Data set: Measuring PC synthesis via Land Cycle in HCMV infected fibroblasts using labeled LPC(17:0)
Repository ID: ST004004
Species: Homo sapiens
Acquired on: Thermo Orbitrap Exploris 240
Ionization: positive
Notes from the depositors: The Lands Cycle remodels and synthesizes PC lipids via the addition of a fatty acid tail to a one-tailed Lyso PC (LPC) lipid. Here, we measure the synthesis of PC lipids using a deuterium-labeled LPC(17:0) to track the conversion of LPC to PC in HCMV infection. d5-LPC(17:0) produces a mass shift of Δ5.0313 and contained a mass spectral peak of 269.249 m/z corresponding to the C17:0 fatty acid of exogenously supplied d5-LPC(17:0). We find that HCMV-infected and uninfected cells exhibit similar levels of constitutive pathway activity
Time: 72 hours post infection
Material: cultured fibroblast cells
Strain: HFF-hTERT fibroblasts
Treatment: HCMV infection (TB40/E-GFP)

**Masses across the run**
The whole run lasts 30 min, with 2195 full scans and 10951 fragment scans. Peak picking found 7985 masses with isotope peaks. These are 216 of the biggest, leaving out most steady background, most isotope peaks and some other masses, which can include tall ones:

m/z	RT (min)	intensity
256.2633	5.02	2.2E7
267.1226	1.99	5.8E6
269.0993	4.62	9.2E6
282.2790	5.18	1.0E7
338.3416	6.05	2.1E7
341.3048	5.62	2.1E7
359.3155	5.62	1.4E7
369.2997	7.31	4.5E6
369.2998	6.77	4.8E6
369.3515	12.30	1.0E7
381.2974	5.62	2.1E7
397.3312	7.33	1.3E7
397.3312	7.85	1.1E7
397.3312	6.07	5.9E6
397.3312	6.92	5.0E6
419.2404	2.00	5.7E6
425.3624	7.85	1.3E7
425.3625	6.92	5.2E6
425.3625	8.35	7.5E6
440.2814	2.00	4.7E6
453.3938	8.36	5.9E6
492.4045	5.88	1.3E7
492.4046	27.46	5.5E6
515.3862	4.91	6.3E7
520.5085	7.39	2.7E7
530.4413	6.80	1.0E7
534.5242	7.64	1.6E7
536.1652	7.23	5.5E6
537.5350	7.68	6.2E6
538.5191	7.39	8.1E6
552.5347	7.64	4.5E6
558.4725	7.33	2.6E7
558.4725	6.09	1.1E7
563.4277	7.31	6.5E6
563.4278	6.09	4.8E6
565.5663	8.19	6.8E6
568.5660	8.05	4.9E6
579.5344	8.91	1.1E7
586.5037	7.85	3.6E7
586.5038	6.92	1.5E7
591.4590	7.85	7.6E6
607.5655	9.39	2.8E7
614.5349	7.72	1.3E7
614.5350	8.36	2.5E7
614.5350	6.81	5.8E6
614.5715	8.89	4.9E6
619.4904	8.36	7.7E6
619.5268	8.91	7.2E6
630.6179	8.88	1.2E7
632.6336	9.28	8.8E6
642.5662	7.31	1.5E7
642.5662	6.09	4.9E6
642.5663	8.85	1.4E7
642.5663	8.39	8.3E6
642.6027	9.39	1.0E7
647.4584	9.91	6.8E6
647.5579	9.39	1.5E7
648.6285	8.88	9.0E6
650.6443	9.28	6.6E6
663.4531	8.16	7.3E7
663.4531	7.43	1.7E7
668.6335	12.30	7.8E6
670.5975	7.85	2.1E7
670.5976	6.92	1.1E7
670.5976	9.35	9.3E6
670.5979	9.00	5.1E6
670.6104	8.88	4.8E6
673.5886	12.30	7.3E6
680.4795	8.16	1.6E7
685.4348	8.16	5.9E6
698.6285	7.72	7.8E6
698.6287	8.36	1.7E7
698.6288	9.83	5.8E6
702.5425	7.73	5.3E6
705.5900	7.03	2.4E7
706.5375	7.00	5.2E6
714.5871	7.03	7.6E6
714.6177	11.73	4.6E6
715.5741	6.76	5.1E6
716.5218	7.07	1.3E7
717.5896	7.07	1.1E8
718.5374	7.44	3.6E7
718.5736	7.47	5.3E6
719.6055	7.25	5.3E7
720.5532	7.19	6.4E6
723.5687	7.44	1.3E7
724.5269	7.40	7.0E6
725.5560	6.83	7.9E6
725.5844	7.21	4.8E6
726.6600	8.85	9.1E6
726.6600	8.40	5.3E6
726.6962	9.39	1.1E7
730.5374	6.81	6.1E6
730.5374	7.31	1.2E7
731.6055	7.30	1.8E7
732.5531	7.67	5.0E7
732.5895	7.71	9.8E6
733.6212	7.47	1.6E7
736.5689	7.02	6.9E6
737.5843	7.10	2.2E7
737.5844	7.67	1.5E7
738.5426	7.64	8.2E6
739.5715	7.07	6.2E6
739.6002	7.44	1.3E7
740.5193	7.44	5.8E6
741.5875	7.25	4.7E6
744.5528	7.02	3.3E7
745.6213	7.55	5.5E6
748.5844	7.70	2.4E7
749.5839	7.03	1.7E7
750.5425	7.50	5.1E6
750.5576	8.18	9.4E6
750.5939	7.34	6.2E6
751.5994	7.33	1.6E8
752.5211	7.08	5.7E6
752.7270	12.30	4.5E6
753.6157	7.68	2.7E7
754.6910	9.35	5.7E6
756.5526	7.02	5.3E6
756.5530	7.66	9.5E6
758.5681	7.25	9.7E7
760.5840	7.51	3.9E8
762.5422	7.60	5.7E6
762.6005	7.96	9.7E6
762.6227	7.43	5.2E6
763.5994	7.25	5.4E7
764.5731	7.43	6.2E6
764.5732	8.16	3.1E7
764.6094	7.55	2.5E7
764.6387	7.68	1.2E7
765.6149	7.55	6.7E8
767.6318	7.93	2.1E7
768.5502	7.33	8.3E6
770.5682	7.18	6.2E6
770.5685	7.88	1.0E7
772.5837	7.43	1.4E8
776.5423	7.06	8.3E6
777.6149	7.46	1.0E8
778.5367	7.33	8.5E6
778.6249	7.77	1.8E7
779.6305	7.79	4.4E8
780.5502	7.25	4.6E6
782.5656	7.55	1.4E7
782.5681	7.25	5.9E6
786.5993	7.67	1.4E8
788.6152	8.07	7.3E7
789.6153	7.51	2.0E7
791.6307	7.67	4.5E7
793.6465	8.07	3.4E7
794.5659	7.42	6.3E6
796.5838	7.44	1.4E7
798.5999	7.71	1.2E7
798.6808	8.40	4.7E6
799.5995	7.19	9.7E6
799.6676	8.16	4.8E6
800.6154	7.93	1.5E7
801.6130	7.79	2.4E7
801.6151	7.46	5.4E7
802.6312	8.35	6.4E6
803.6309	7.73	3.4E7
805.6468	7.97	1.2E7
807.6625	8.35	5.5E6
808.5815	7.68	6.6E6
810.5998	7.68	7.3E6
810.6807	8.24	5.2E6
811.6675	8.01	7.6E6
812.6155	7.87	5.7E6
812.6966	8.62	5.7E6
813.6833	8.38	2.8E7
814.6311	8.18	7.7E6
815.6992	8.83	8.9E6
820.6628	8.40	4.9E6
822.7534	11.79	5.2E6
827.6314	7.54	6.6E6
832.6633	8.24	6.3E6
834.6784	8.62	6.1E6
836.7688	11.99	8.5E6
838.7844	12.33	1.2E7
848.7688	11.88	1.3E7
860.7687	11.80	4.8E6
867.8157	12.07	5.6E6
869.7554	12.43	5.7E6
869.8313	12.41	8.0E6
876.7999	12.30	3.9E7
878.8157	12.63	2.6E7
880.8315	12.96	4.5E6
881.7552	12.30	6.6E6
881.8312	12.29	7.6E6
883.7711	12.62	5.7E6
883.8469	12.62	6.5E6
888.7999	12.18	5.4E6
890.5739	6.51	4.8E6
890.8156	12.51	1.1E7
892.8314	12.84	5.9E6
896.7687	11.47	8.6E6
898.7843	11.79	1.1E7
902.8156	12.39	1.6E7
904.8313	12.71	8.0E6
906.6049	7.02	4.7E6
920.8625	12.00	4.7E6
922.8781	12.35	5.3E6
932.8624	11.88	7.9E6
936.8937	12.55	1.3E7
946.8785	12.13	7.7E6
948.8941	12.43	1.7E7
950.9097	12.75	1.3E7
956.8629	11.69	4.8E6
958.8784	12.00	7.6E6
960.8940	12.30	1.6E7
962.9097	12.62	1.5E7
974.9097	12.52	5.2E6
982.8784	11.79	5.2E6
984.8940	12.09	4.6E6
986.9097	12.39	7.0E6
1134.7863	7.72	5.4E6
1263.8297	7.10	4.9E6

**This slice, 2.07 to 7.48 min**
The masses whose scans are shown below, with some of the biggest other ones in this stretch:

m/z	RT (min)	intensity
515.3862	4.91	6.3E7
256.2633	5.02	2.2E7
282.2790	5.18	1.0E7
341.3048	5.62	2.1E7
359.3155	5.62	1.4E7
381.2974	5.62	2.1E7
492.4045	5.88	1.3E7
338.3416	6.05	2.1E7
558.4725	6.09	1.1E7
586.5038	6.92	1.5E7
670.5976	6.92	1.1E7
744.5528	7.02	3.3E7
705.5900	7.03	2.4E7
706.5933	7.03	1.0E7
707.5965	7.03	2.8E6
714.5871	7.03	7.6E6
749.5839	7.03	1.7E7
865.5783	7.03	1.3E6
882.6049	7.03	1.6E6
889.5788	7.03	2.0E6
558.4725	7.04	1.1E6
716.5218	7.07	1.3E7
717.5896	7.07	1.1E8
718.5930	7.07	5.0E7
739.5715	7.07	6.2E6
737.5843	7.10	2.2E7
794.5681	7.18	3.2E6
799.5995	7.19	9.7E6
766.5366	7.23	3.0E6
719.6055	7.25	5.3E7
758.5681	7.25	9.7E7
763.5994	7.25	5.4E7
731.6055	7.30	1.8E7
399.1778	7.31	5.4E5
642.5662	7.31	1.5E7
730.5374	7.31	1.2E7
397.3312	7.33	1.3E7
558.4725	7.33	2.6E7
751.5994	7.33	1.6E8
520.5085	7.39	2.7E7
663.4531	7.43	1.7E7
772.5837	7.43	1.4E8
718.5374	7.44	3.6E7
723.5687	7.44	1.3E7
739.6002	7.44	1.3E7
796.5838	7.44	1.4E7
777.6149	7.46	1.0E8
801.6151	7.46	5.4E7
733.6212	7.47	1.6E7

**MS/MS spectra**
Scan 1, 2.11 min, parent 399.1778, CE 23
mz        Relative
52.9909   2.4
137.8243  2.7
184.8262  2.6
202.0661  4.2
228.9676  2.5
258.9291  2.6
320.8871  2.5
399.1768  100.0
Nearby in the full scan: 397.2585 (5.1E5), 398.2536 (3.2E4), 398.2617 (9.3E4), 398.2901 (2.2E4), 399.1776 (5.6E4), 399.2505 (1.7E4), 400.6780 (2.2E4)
Ion formula probably C21H28NaO6+. A better scan would help confirm this.

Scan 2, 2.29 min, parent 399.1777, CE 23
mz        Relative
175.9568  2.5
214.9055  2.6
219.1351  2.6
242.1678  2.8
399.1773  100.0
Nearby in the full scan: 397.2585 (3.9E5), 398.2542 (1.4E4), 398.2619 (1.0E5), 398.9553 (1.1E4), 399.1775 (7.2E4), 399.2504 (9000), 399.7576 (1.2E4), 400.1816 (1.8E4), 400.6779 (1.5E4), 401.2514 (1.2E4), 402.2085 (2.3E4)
Ion formula probably C21H28NaO6+.

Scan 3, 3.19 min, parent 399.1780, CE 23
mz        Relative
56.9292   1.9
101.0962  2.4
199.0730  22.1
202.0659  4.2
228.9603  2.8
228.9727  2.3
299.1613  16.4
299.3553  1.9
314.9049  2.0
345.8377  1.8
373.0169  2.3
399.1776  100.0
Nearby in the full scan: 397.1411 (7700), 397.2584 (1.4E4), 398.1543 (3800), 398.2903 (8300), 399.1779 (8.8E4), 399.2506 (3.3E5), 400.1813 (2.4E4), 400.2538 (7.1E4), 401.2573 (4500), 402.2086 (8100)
Ion formula probably C21H28NaO6+. A better scan would help confirm this. The spectrum may be mixed.
Fragment ions: 101.0962 = C6H13O+; 199.0730 = C11H12NaO2+; 299.1613 = C17H24NaO3+; 399.1776 = precursor

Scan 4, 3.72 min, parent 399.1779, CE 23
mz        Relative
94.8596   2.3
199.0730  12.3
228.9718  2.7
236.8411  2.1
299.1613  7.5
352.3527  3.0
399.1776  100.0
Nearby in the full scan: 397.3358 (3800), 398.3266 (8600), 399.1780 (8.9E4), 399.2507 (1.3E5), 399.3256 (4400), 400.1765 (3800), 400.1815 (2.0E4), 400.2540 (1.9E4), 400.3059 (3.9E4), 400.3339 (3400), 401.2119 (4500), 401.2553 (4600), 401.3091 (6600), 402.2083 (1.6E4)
Ion formula probably C21H28NaO6+. A better scan would help confirm this. The spectrum may be mixed.
Fragment ions: 199.0730 = C11H12NaO2+; 299.1613 = C17H24NaO3+; 399.1776 = precursor

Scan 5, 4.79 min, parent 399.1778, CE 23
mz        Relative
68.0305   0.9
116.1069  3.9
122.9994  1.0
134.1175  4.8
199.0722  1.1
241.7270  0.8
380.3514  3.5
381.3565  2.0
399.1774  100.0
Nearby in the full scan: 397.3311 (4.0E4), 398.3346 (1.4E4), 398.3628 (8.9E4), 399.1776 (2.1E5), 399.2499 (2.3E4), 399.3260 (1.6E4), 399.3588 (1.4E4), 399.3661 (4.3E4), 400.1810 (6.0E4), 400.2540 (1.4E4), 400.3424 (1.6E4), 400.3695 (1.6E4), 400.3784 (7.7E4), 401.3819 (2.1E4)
Ion formula probably C21H28NaO6+. Another ion of the same compound would help confirm this.

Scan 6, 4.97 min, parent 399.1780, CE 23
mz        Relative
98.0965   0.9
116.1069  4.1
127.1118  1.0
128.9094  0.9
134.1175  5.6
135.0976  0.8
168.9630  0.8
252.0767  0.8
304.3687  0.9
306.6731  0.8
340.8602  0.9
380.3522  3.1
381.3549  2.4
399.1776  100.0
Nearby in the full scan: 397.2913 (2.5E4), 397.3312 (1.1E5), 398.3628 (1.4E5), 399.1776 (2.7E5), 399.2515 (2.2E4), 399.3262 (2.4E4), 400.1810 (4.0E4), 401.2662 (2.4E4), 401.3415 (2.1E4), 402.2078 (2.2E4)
No formula scored well. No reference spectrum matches.

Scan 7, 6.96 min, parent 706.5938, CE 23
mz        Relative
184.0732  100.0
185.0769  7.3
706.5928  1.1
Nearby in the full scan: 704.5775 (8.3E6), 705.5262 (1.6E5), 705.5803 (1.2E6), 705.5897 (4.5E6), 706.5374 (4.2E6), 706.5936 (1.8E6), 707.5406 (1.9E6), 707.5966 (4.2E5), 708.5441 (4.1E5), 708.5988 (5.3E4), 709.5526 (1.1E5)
Probably SM 34:0;O2, C39H81N2O6P, as [M+H]+. The selected precursor is its M+1 isotope peak. The spectrum may be mixed.

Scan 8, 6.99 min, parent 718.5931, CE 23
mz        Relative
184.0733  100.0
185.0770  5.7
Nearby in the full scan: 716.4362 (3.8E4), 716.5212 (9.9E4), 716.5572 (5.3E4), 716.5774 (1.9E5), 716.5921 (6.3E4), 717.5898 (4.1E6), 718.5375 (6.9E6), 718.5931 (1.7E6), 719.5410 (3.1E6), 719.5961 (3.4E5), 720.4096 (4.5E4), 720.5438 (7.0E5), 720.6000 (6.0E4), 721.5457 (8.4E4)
[M+H]+ of SM 35:1;O2, C40H81N2O6P. The selected precursor is its M+1 isotope peak. The spectrum may be mixed.

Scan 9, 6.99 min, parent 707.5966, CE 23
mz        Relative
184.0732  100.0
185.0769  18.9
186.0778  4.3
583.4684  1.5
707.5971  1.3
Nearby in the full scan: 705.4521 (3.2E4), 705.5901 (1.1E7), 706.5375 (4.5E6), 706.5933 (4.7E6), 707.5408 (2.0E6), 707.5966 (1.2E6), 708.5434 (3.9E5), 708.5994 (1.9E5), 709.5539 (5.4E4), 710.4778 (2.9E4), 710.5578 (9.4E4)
Probably SM 34:0;O2, C39H81N2O6P, as [M+H]+. The selected precursor is its M+2 isotope peak. The spectrum may be mixed.

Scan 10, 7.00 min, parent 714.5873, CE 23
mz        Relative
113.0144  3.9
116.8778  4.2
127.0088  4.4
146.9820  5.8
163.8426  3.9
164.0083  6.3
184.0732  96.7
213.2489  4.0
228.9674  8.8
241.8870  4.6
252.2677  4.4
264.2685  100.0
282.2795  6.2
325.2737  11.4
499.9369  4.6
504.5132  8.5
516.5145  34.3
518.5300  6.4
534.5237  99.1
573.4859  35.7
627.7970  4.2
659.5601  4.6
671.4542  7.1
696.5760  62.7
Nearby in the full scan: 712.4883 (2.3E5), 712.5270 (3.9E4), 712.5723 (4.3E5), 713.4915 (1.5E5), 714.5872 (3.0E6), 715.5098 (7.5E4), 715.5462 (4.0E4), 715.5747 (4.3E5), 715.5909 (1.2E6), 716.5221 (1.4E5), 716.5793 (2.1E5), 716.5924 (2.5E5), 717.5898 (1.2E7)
hexosylceramide; HexCer 18:1;O2/17:0; C41H79NO8; [M+H]+.
Fragment ions: 252.2677 = C17H34N+; 264.2685 = C18H34N+; 282.2795 = C18H36NO+; 325.2737 = C20H37O3+; 504.5132 = C34H66NO+; 516.5145 = C35H66NO+; 518.5300 = C35H68NO+; 534.5237 = C35H68NO2+; 696.5760 = C41H78NO7+

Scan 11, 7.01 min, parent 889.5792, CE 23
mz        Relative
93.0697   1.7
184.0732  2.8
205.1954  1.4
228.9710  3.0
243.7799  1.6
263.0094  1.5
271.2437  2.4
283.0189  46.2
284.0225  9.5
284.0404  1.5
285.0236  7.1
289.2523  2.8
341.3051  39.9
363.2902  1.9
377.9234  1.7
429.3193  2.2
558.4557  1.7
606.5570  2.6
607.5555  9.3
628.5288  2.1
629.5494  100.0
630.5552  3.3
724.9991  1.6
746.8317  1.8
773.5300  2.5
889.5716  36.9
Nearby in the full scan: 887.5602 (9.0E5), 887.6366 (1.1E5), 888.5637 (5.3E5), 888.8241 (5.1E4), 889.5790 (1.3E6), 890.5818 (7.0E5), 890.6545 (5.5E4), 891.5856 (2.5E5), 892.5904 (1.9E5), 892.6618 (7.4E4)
A weak lead: PI 38:3, C47H85O13P, [M+H]+.
Fragment ions: 341.3051 = C21H41O3+; 629.5494 = C41H73O4+; 889.5716 = precursor

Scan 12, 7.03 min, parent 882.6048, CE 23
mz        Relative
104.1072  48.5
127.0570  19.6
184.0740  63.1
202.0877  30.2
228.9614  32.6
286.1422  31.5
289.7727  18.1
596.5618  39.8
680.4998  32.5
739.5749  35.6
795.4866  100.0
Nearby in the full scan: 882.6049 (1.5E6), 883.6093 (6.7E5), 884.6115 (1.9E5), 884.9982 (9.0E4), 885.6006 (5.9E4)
The ion is C45H89NO13P+. Class: Glycerophospholipids. Another ion of the same compound would help confirm this.
Fragment ions: 184.0740 = C5H15NO4P+; 286.1422 = C10H25NO6P+; 596.5618 = C37H74NO4+

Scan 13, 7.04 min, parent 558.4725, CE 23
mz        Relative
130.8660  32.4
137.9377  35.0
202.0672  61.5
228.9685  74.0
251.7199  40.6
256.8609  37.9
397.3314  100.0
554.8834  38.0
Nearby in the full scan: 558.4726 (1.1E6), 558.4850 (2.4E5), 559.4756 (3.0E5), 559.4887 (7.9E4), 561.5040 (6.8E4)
Ion formula probably C32H64NO6+.

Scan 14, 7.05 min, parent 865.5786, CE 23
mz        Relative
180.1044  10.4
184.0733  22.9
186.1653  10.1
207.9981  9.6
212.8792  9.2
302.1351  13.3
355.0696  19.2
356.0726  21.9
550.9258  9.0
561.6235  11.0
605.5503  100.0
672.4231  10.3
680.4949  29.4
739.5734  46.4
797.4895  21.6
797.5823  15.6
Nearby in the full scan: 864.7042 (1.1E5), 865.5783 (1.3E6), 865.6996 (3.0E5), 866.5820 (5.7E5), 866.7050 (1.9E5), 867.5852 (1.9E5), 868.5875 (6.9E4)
Probably PI 36:1, C45H85O13P, as [M+H]+.
Fragment ions: 302.1351 = C14H22O7+•; 356.0726 = C15H16O10+•; 605.5503 = C39H73O4+; 739.5734 = C43H79O9+

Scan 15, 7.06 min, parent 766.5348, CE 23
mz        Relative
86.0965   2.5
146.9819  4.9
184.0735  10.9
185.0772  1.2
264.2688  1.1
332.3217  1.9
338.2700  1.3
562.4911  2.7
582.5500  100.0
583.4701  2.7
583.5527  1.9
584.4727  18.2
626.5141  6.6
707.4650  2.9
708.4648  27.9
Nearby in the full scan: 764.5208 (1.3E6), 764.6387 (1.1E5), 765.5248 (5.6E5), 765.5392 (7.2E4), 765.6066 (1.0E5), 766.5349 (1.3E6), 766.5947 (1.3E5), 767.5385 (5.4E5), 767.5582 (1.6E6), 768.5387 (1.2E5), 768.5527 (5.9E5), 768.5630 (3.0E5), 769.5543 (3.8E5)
Ion formula probably C41H78NNaO8P+.
Fragment ions: 146.9819 = C2H5NaO4P+; 626.5141 = C40H68NO4+

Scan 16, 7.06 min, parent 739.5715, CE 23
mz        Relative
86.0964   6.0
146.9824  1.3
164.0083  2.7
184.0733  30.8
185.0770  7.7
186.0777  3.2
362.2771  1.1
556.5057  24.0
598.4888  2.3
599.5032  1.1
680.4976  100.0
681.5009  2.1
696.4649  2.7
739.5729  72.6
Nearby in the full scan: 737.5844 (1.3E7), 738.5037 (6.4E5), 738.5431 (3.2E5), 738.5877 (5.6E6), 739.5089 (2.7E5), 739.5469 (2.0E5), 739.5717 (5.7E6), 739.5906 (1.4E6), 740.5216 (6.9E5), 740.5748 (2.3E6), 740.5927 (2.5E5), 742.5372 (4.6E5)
Likely formula C40H81N2O6P ([M+Na]+, ion C40H81N2NaO6P+). Class: Sphingolipids.
Fragment ions: 86.0964 = C5H12N+; 556.5057 = C35H67NNaO2+; 680.4976 = C37H72NNaO6P+; 739.5729 = precursor

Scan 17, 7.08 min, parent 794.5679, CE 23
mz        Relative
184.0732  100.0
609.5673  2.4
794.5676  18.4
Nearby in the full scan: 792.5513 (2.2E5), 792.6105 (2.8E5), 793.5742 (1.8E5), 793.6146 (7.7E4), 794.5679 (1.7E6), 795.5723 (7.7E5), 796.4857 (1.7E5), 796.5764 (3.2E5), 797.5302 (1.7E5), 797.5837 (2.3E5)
Likely formula C45H80NO8P ([M+H]+, ion C45H81NO8P+).
Fragment ions: 184.0732 = C5H15NO4P+; 794.5676 = precursor

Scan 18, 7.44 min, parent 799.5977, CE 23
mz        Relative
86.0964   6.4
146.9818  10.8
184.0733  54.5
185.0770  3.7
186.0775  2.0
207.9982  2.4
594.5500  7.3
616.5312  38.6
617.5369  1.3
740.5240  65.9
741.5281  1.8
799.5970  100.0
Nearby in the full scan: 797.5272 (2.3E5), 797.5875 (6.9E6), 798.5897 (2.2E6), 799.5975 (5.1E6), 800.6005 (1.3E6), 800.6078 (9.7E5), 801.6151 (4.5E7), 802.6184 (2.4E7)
Ion formula probably C44H84N2O8P+. Another ion of the same compound would help confirm this.
Fragment ions: 86.0964 = C5H12N+; 184.0733 = C5H15NO4P+; 616.5312 = C39H70NO4+; 740.5240 = C41H75NO8P+; 799.5970 = precursor

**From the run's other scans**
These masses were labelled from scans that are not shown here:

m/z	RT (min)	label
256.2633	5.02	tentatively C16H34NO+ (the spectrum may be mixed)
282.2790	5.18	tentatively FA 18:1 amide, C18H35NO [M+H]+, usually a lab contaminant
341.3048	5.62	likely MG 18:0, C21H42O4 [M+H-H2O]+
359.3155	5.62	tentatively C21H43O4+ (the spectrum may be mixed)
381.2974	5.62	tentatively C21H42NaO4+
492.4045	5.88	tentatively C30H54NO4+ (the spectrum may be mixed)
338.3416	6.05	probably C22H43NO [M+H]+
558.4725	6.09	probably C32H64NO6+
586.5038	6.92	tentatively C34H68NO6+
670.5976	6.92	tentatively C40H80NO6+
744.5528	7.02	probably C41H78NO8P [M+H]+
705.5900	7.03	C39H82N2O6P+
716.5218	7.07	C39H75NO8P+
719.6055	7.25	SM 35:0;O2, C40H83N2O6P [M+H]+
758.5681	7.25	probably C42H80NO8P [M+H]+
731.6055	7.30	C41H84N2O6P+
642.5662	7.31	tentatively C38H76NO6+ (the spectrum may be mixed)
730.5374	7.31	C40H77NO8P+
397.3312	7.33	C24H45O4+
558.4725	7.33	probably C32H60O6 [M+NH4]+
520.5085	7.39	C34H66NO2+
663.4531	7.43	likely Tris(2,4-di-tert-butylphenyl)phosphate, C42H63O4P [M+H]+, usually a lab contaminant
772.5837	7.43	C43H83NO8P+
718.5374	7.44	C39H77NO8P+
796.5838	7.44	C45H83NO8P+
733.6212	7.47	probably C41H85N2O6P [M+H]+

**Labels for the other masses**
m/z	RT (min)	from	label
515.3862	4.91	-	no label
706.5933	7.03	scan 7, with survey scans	probably an isotope peak of 705.5900
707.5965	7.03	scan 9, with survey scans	probably an isotope peak of 705.5900
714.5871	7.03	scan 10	HexCer 18:1;O2/17:0, C41H79NO8 [M+H]+
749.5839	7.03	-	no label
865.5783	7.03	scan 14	likely PI 36:1, C45H85O13P [M+H]+
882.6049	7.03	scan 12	probably C45H89NO13P+
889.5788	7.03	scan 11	tentatively PI 38:3, C47H85O13P [M+H]+
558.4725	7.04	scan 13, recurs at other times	tentatively C32H64NO6+ (perhaps background, or a peak's tail)
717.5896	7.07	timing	probably [M+H]+ of the molecule that gives 739.5715 (C40H81N2O6P)
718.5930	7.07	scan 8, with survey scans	probably an isotope peak of 717.5896
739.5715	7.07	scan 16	probably C40H81N2O6P [M+Na]+
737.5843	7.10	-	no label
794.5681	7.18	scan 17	probably C45H80NO8P [M+H]+
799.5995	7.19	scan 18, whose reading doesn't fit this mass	no label
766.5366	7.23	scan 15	tentatively C41H78NNaO8P+
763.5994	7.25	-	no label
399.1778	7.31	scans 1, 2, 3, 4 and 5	tentatively C21H28NaO6+
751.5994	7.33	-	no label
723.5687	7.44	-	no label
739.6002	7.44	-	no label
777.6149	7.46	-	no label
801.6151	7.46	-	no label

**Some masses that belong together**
- At 7.07 min, 2 masses probably come from one molecule, C40H81N2O6P: 739.5715 [M+Na]+ and 717.5896 [M+H]+.